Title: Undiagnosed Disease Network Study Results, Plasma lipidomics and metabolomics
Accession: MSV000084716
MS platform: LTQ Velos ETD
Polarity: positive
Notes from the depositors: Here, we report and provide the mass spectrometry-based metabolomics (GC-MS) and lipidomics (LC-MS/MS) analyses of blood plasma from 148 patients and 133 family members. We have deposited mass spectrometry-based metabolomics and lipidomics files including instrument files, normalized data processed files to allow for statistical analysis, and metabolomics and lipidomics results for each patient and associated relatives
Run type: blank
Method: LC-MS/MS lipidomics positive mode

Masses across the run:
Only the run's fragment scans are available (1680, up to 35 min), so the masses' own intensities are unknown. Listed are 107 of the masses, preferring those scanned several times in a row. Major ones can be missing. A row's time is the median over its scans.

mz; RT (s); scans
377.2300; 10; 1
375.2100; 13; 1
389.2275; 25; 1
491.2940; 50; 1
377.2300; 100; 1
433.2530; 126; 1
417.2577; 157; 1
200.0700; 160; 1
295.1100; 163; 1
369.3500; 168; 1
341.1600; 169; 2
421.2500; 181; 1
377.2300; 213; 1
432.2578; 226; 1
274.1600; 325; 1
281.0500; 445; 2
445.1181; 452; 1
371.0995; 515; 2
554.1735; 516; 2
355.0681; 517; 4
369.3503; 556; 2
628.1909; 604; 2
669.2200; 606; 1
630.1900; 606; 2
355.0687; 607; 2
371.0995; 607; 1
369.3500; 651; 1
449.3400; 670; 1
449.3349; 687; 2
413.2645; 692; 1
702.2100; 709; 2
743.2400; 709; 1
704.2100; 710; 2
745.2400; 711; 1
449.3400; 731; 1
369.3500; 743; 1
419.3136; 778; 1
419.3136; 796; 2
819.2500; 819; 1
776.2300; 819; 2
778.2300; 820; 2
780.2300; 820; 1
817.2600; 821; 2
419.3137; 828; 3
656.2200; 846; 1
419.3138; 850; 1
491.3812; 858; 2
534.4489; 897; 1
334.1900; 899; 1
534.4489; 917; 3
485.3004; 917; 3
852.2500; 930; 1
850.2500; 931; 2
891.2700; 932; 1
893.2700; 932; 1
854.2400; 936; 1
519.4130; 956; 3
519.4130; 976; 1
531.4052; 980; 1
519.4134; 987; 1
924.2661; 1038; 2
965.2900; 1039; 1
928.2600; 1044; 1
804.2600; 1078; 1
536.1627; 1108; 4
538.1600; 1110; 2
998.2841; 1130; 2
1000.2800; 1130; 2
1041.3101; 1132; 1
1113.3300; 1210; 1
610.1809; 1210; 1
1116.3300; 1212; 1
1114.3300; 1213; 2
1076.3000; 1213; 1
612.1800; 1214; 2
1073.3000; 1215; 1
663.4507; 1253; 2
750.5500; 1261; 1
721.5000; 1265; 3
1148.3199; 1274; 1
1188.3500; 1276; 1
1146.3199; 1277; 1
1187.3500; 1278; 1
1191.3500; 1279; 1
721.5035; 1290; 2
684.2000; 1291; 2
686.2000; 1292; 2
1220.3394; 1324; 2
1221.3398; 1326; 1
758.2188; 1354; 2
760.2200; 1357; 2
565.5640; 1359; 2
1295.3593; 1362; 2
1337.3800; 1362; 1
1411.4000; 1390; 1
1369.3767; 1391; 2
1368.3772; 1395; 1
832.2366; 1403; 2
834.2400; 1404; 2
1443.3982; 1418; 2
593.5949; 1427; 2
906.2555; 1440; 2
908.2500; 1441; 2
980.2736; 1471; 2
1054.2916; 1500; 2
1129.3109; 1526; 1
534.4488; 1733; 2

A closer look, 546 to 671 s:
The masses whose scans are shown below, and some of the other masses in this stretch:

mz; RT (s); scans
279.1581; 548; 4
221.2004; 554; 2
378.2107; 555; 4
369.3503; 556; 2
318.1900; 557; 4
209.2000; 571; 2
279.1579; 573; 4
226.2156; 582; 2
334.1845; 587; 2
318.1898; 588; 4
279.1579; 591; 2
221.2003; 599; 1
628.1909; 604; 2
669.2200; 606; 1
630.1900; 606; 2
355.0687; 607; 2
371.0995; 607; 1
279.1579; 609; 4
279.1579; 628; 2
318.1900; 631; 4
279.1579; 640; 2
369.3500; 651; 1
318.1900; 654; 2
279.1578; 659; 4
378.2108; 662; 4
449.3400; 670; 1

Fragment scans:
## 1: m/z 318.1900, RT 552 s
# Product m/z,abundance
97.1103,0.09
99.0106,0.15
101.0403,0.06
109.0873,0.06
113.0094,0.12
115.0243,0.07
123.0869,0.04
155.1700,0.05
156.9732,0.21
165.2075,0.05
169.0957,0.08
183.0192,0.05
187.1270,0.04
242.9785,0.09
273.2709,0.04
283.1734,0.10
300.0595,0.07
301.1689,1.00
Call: Best ion formula, uncertain: C15H28NO6+. This scan alone may not settle the call. Much of the strong signal is not assigned to this ion.

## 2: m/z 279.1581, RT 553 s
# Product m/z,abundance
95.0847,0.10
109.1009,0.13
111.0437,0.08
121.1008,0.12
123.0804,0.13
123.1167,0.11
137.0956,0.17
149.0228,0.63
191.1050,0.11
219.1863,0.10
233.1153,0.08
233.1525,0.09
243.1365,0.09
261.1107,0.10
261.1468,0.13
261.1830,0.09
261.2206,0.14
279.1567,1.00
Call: C16H23O4+; most likely C16H22O4 as [M+H]+. No structure assigned. (p = 1.00).
Peaks:
95.0847 C7H11+
109.1009 C8H13+
111.0437 C6H7O2+
121.1008 C9H13+
123.0804 C8H11O+
123.1167 C9H15+
137.0956 C9H13O+
149.0228 C8H5O3+
233.1525 C15H21O2+ loss of CH2O2
243.1365 C16H19O2+ loss of 2 H2O
261.1468 C16H21O3+ loss of H2O
279.1567 precursor
Ranked candidates for C16H22O4 [M+H]+:
Dibutyl phthalate, CCCCOC(=O)c1ccccc1C(=O)OCCCC (0.16)
Octyl hydrogen phthalate, CCCCCCCCOC(=O)c1ccccc1C(=O)O (0.07)
other (0.77)

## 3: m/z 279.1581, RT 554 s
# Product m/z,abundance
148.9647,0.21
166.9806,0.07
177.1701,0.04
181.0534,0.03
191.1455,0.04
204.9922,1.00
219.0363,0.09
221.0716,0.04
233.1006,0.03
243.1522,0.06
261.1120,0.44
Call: Composition C16H23O4+; not identified further. This scan alone may not settle the call. Much of the strong signal is not assigned to this ion.

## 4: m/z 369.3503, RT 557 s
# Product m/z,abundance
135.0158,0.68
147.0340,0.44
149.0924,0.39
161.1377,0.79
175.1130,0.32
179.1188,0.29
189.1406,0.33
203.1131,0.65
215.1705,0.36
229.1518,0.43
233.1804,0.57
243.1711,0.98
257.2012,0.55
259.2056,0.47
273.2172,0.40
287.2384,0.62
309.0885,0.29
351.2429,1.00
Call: Composition C27H45+; not identified further. This scan alone may not settle the call. Much of the strong signal is not assigned to this ion.

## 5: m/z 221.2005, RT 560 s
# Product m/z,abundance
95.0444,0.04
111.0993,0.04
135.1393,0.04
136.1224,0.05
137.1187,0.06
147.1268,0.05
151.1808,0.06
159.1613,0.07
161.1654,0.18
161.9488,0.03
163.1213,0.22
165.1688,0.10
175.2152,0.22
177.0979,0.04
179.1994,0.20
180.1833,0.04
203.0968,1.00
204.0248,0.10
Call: No confident formula. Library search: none.

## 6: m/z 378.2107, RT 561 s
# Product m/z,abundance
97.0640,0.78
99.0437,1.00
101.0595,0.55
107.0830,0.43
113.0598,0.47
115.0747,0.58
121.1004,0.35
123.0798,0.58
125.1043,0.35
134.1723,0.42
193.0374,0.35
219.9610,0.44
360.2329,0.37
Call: Best ion formula, uncertain: C17H32NO8+. The call may need more than this one scan. (p = 0.77).
Peaks:
97.0640 C6H9O+
99.0437 C5H7O2+
101.0595 C5H9O2+
113.0598 C6H9O2+
115.0747 C6H11O2+
121.1004 C9H13+
123.0798 C8H11O+
193.0374 C9H7NO4+•

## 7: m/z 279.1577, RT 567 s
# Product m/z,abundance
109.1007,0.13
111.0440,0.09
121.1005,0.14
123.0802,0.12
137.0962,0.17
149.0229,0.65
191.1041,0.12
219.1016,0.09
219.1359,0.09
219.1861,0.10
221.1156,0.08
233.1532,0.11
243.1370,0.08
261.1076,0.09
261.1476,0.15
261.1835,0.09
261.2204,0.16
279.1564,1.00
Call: C16H23O4+; most likely C16H22O4 as [M+H]+. No structure assigned. (p = 0.90). Likely class: Benzene and substituted derivatives.
Peaks:
109.1007 C8H13+
111.0440 C6H7O2+
121.1005 C9H13+
123.0802 C8H11O+
137.0962 C9H13O+
149.0229 C8H5O3+
219.1016 C13H15O3+ loss of C3H8O
221.1156 C13H17O3+ loss of C3H6O
233.1532 C15H21O2+ loss of CH2O2
243.1370 C16H19O2+ loss of 2 H2O
261.1476 C16H21O3+ loss of H2O
279.1564 precursor

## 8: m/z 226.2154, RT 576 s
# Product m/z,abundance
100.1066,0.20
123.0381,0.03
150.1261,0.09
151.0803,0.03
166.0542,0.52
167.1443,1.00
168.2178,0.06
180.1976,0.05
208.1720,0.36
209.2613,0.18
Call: Best ion formula, uncertain: C14H28NO+. Much of the strong signal is not assigned to this ion.

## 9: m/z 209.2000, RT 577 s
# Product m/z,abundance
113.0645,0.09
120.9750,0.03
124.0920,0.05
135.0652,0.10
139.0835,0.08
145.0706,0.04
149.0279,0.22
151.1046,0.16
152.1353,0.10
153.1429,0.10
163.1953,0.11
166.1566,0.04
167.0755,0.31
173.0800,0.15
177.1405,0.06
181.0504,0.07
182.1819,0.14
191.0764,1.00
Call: Best ion formula, uncertain: C13H25N2+. This scan alone may not settle the call. Much of the strong signal is not assigned to this ion.

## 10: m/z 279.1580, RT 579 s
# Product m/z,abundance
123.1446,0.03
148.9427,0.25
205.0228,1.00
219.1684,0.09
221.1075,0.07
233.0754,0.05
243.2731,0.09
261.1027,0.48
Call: Composition C16H23O4+; not identified further. This scan alone may not settle the call. Much of the strong signal is not assigned to this ion.

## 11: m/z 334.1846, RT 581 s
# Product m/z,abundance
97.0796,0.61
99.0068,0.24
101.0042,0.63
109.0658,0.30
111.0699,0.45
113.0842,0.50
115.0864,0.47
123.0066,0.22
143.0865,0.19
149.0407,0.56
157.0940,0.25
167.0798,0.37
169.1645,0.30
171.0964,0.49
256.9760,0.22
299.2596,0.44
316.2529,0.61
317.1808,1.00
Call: Best ion formula, uncertain: C15H28NO7+. This scan alone may not settle the call. Much of the strong signal is not assigned to this ion.

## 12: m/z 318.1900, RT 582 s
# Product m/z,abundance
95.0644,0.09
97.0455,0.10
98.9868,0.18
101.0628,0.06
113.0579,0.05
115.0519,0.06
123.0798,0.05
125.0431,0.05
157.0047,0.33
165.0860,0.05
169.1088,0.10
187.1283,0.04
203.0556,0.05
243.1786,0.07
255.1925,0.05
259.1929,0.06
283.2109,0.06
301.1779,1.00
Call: Composition C15H28NO6+; not identified further. This scan alone may not settle the call. Much of the strong signal is not assigned to this ion.

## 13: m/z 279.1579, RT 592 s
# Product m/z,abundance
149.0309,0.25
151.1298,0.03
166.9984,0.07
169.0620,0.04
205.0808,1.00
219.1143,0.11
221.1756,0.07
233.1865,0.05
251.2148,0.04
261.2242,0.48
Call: Composition C16H23O4+; not identified further. This scan alone may not settle the call. Much of the strong signal is not assigned to this ion.

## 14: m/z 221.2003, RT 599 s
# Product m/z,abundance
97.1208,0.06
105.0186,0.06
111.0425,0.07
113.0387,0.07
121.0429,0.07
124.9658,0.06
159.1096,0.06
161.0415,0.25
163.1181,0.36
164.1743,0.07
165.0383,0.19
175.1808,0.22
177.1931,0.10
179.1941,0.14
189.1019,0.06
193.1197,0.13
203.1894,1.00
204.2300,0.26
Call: Neutral losses: H2O to 203.1894. No confident formula. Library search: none.

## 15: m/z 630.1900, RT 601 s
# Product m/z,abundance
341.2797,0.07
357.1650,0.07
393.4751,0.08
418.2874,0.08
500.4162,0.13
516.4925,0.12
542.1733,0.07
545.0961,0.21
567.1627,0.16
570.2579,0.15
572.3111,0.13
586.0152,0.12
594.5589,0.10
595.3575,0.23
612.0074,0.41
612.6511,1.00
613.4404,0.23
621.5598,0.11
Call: Best ion formula, uncertain: C29H37BrN5O6+. This scan alone may not settle the call. Much of the strong signal is not assigned to this ion.

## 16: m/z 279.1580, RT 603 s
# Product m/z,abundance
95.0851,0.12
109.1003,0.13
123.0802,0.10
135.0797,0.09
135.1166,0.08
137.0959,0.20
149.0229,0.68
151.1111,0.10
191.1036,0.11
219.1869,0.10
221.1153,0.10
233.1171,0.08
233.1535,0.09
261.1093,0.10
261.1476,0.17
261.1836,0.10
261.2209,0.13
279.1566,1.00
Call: C16H23O4+; most likely C16H22O4 as [M+H]+. No structure assigned. (p = 0.90).
Peaks:
95.0851 C7H11+
109.1003 C8H13+
123.0802 C8H11O+
135.0797 C9H11O+
135.1166 C10H15+
137.0959 C9H13O+
149.0229 C8H5O3+
151.1111 C10H15O+
233.1171 C14H17O3+ loss of C2H6O
233.1535 C15H21O2+ loss of CH2O2
261.1476 C16H21O3+ loss of H2O
279.1566 precursor

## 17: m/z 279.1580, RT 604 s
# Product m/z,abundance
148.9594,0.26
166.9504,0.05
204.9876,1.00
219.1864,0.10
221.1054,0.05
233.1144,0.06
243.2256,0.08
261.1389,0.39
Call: Composition C16H23O4+; not identified further. This scan alone may not settle the call. Much of the strong signal is not assigned to this ion.

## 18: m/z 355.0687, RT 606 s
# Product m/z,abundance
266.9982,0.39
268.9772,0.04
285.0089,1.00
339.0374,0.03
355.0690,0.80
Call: Likely siloxane background ion. (p = 0.95)

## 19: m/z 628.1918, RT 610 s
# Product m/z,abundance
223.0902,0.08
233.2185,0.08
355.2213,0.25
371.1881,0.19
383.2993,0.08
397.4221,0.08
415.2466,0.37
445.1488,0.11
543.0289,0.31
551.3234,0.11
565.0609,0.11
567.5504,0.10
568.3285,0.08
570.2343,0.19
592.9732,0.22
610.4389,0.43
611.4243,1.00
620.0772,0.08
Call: Likely siloxane background ion. This scan alone may not settle the call. (p = 0.87)

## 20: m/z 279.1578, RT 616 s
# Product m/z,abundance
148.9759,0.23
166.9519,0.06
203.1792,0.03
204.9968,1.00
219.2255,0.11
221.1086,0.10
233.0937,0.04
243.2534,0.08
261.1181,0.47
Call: Best ion formula, uncertain: C16H23O4+. This scan alone may not settle the call. Much of the strong signal is not assigned to this ion.

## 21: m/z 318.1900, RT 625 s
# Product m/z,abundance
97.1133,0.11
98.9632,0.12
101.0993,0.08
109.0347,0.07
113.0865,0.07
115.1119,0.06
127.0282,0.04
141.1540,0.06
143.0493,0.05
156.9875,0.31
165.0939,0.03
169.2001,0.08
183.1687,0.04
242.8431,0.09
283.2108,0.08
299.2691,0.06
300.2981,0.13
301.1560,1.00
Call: Composition C15H28NO6+; not identified further. This scan alone may not settle the call. Much of the strong signal is not assigned to this ion.

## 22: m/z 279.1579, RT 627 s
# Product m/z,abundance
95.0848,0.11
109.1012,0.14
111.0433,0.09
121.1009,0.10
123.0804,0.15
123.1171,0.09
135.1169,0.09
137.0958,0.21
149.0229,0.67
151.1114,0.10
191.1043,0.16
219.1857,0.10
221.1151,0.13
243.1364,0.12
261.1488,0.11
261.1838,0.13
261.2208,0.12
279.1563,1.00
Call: C16H23O4+; most likely C16H22O4 as [M+H]+. No structure assigned. (p = 1.00). Likely class: Benzene and substituted derivatives.
Peaks:
95.0848 C7H11+
109.1012 C8H13+
111.0433 C6H7O2+
121.1009 C9H13+
123.0804 C8H11O+
123.1171 C9H15+
135.1169 C10H15+
137.0958 C9H13O+
149.0229 C8H5O3+
151.1114 C10H15O+
243.1364 C16H19O2+ loss of 2 H2O
261.1488 C16H21O3+ loss of H2O
279.1563 precursor
Ranked candidates for C16H22O4 [M+H]+:
Dibutyl phthalate, CCCCOC(=O)c1ccccc1C(=O)OCCCC (0.29)
Diisobutyl phthalate, CC(C)COC(=O)c1ccccc1C(=O)OCC(C)C (0.04)
Octyl hydrogen phthalate, CCCCCCCCOC(=O)c1ccccc1C(=O)O (0.04)
other (0.63)

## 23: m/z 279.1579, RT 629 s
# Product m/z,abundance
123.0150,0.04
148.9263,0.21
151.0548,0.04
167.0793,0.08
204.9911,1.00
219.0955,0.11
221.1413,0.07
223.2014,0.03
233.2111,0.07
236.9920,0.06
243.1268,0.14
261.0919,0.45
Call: Composition C16H23O4+; not identified further. This scan alone may not settle the call. Much of the strong signal is not assigned to this ion.

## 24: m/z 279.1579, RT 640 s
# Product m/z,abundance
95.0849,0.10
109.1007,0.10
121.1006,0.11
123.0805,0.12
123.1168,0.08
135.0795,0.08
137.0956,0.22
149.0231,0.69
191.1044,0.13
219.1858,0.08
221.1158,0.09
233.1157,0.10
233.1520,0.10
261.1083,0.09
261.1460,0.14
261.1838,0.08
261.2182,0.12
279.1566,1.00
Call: C16H23O4+; most likely C16H22O4 as [M+H]+. No structure assigned. (p = 0.91).
Peaks:
95.0849 C7H11+
109.1007 C8H13+
121.1006 C9H13+
123.0805 C8H11O+
123.1168 C9H15+
135.0795 C9H11O+
137.0956 C9H13O+
149.0231 C8H5O3+
221.1158 C13H17O3+ loss of C3H6O
233.1157 C14H17O3+ loss of C2H6O
233.1520 C15H21O2+ loss of CH2O2
279.1566 precursor
Ranked candidates for C16H22O4 [M+H]+:
Dibutyl phthalate, CCCCOC(=O)c1ccccc1C(=O)OCCCC (0.16)
bis(prop-1-ynyl) decanedioate, CC#COC(=O)CCCCCCCCC(=O)OC#CC (0.03)
other (0.81)

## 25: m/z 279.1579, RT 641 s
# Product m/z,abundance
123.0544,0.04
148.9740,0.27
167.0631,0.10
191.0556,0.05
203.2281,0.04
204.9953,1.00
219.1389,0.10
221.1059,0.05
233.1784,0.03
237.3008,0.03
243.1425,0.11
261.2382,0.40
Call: Composition C16H23O4+; not identified further. This scan alone may not settle the call. Much of the strong signal is not assigned to this ion.

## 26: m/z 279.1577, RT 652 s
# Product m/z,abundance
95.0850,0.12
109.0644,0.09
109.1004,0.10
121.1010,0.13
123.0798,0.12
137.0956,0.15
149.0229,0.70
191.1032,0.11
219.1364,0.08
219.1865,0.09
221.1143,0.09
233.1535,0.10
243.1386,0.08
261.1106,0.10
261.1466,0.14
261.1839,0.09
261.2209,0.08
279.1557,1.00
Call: C16H23O4+; most likely C16H22O4 as [M+H]+. No structure assigned. (p = 0.84).
Peaks:
95.0850 C7H11+
109.0644 C7H9O+
109.1004 C8H13+
121.1010 C9H13+
123.0798 C8H11O+
137.0956 C9H13O+
149.0229 C8H5O3+
219.1364 C14H19O2+ loss of C2H4O2
233.1535 C15H21O2+ loss of CH2O2
243.1386 C16H19O2+ loss of 2 H2O
261.1466 C16H21O3+ loss of H2O
279.1557 precursor
Ranked candidates for C16H22O4 [M+H]+:
Dibutyl phthalate, CCCCOC(=O)c1ccccc1C(=O)OCCCC (0.16)
Octyl hydrogen phthalate, CCCCCCCCOC(=O)c1ccccc1C(=O)O (0.05)
other (0.79)

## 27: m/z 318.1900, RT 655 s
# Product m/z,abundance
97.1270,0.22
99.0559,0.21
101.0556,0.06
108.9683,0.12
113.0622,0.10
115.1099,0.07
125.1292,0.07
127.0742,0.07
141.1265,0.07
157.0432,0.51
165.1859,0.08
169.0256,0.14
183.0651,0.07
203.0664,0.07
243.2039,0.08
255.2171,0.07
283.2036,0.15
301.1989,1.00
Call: Composition C15H28NO6+; not identified further. This scan alone may not settle the call. Much of the strong signal is not assigned to this ion.

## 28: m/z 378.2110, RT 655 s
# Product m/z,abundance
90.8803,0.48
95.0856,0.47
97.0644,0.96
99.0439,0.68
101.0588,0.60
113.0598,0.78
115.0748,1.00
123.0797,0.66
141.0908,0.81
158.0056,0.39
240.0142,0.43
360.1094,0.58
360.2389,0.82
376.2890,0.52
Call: Best ion formula, uncertain: C17H32NO8+. The call may need more than this one scan. (p = 0.68).
Peaks:
95.0856 C7H11+
97.0644 C6H9O+
99.0439 C5H7O2+
101.0588 C5H9O2+
113.0598 C6H9O2+
115.0748 C6H11O2+
123.0797 C8H11O+
141.0908 C8H13O2+

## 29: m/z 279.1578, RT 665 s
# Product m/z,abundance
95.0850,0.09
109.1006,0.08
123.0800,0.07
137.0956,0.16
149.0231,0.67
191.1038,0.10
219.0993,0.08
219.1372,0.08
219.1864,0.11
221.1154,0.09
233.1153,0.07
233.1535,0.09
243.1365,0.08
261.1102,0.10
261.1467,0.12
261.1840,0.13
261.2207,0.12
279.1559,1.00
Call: C16H23O4+; most likely C16H22O4 as [M+H]+. No structure assigned. (p = 1.00).
Peaks:
95.0850 C7H11+
109.1006 C8H13+
123.0800 C8H11O+
137.0956 C9H13O+
149.0231 C8H5O3+
219.1372 C14H19O2+ loss of C2H4O2
233.1535 C15H21O2+ loss of CH2O2
243.1365 C16H19O2+ loss of 2 H2O
261.1467 C16H21O3+ loss of H2O
279.1559 precursor
Ranked candidates for C16H22O4 [M+H]+:
Dibutyl phthalate, CCCCOC(=O)c1ccccc1C(=O)OCCCC (0.16)
Octyl hydrogen phthalate, CCCCCCCCOC(=O)c1ccccc1C(=O)O (0.06)
Diisobutyl phthalate, CC(C)COC(=O)c1ccccc1C(=O)OCC(C)C (0.05)
MEHP, CCCCC(CC)COC(=O)c1ccccc1C(=O)O (0.03)
other (0.70)

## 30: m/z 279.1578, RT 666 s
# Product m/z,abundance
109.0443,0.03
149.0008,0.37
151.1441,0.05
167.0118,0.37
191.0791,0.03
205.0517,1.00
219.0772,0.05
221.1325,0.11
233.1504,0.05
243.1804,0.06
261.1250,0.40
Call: Composition C16H23O4+; not identified further. This scan alone may not settle the call. Much of the strong signal is not assigned to this ion.

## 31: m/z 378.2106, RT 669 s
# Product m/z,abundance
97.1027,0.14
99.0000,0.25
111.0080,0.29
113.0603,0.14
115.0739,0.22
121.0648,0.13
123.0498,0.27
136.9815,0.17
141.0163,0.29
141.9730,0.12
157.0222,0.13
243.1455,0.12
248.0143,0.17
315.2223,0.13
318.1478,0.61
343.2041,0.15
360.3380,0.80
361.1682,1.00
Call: Low-mass fragments fit 113.0603 C6H9O2+, 111.0080 C5H3O3+. No confident formula. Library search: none.

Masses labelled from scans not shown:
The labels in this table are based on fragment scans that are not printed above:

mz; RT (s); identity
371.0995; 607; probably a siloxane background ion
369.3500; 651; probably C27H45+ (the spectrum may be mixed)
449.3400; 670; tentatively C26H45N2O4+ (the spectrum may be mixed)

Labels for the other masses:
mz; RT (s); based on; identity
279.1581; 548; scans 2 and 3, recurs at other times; probably C16H22O4 [M+H]+ (perhaps background, or a peak's tail)
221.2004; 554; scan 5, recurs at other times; unknown (perhaps background, or a peak's tail)
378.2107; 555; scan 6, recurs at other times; tentatively C17H32NO8+ (perhaps background, or a peak's tail)
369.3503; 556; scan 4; probably C27H45+ (the spectrum may be mixed)
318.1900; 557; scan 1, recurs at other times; tentatively C15H28NO6+ (the spectrum may be mixed) (perhaps background, or a peak's tail)
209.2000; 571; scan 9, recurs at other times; tentatively C13H25N2+ (the spectrum may be mixed) (perhaps background, or a peak's tail)
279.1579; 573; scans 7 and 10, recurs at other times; probably C16H22O4 [M+H]+ (perhaps background, or a peak's tail)
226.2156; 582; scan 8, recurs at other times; tentatively C14H28NO+ (the spectrum may be mixed) (perhaps background, or a peak's tail)
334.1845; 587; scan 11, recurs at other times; tentatively C15H28NO7+ (the spectrum may be mixed) (perhaps background, or a peak's tail)
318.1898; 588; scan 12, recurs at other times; probably C15H28NO6+ (the spectrum may be mixed) (perhaps background, or a peak's tail)
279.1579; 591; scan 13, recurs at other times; probably C16H23O4+ (the spectrum may be mixed) (perhaps background, or a peak's tail)
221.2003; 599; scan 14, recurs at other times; unknown (perhaps background, or a peak's tail)
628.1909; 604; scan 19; probably a siloxane background ion
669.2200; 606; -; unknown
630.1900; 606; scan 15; tentatively C29H37BrN5O6+ (the spectrum may be mixed)
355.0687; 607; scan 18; probably a siloxane background ion
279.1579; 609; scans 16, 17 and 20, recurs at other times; probably C16H22O4 [M+H]+ (perhaps background, or a peak's tail)
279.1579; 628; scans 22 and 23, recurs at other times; probably C16H22O4 [M+H]+ (perhaps background, or a peak's tail)
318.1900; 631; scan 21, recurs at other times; probably C15H28NO6+ (the spectrum may be mixed) (perhaps background, or a peak's tail)
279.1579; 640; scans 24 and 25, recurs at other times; probably C16H22O4 [M+H]+ (perhaps background, or a peak's tail)
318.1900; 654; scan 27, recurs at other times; probably C15H28NO6+ (the spectrum may be mixed) (perhaps background, or a peak's tail)
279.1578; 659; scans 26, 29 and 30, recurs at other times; probably C16H22O4 [M+H]+ (perhaps background, or a peak's tail)
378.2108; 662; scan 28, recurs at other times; tentatively C17H32NO8+ (perhaps background, or a peak's tail)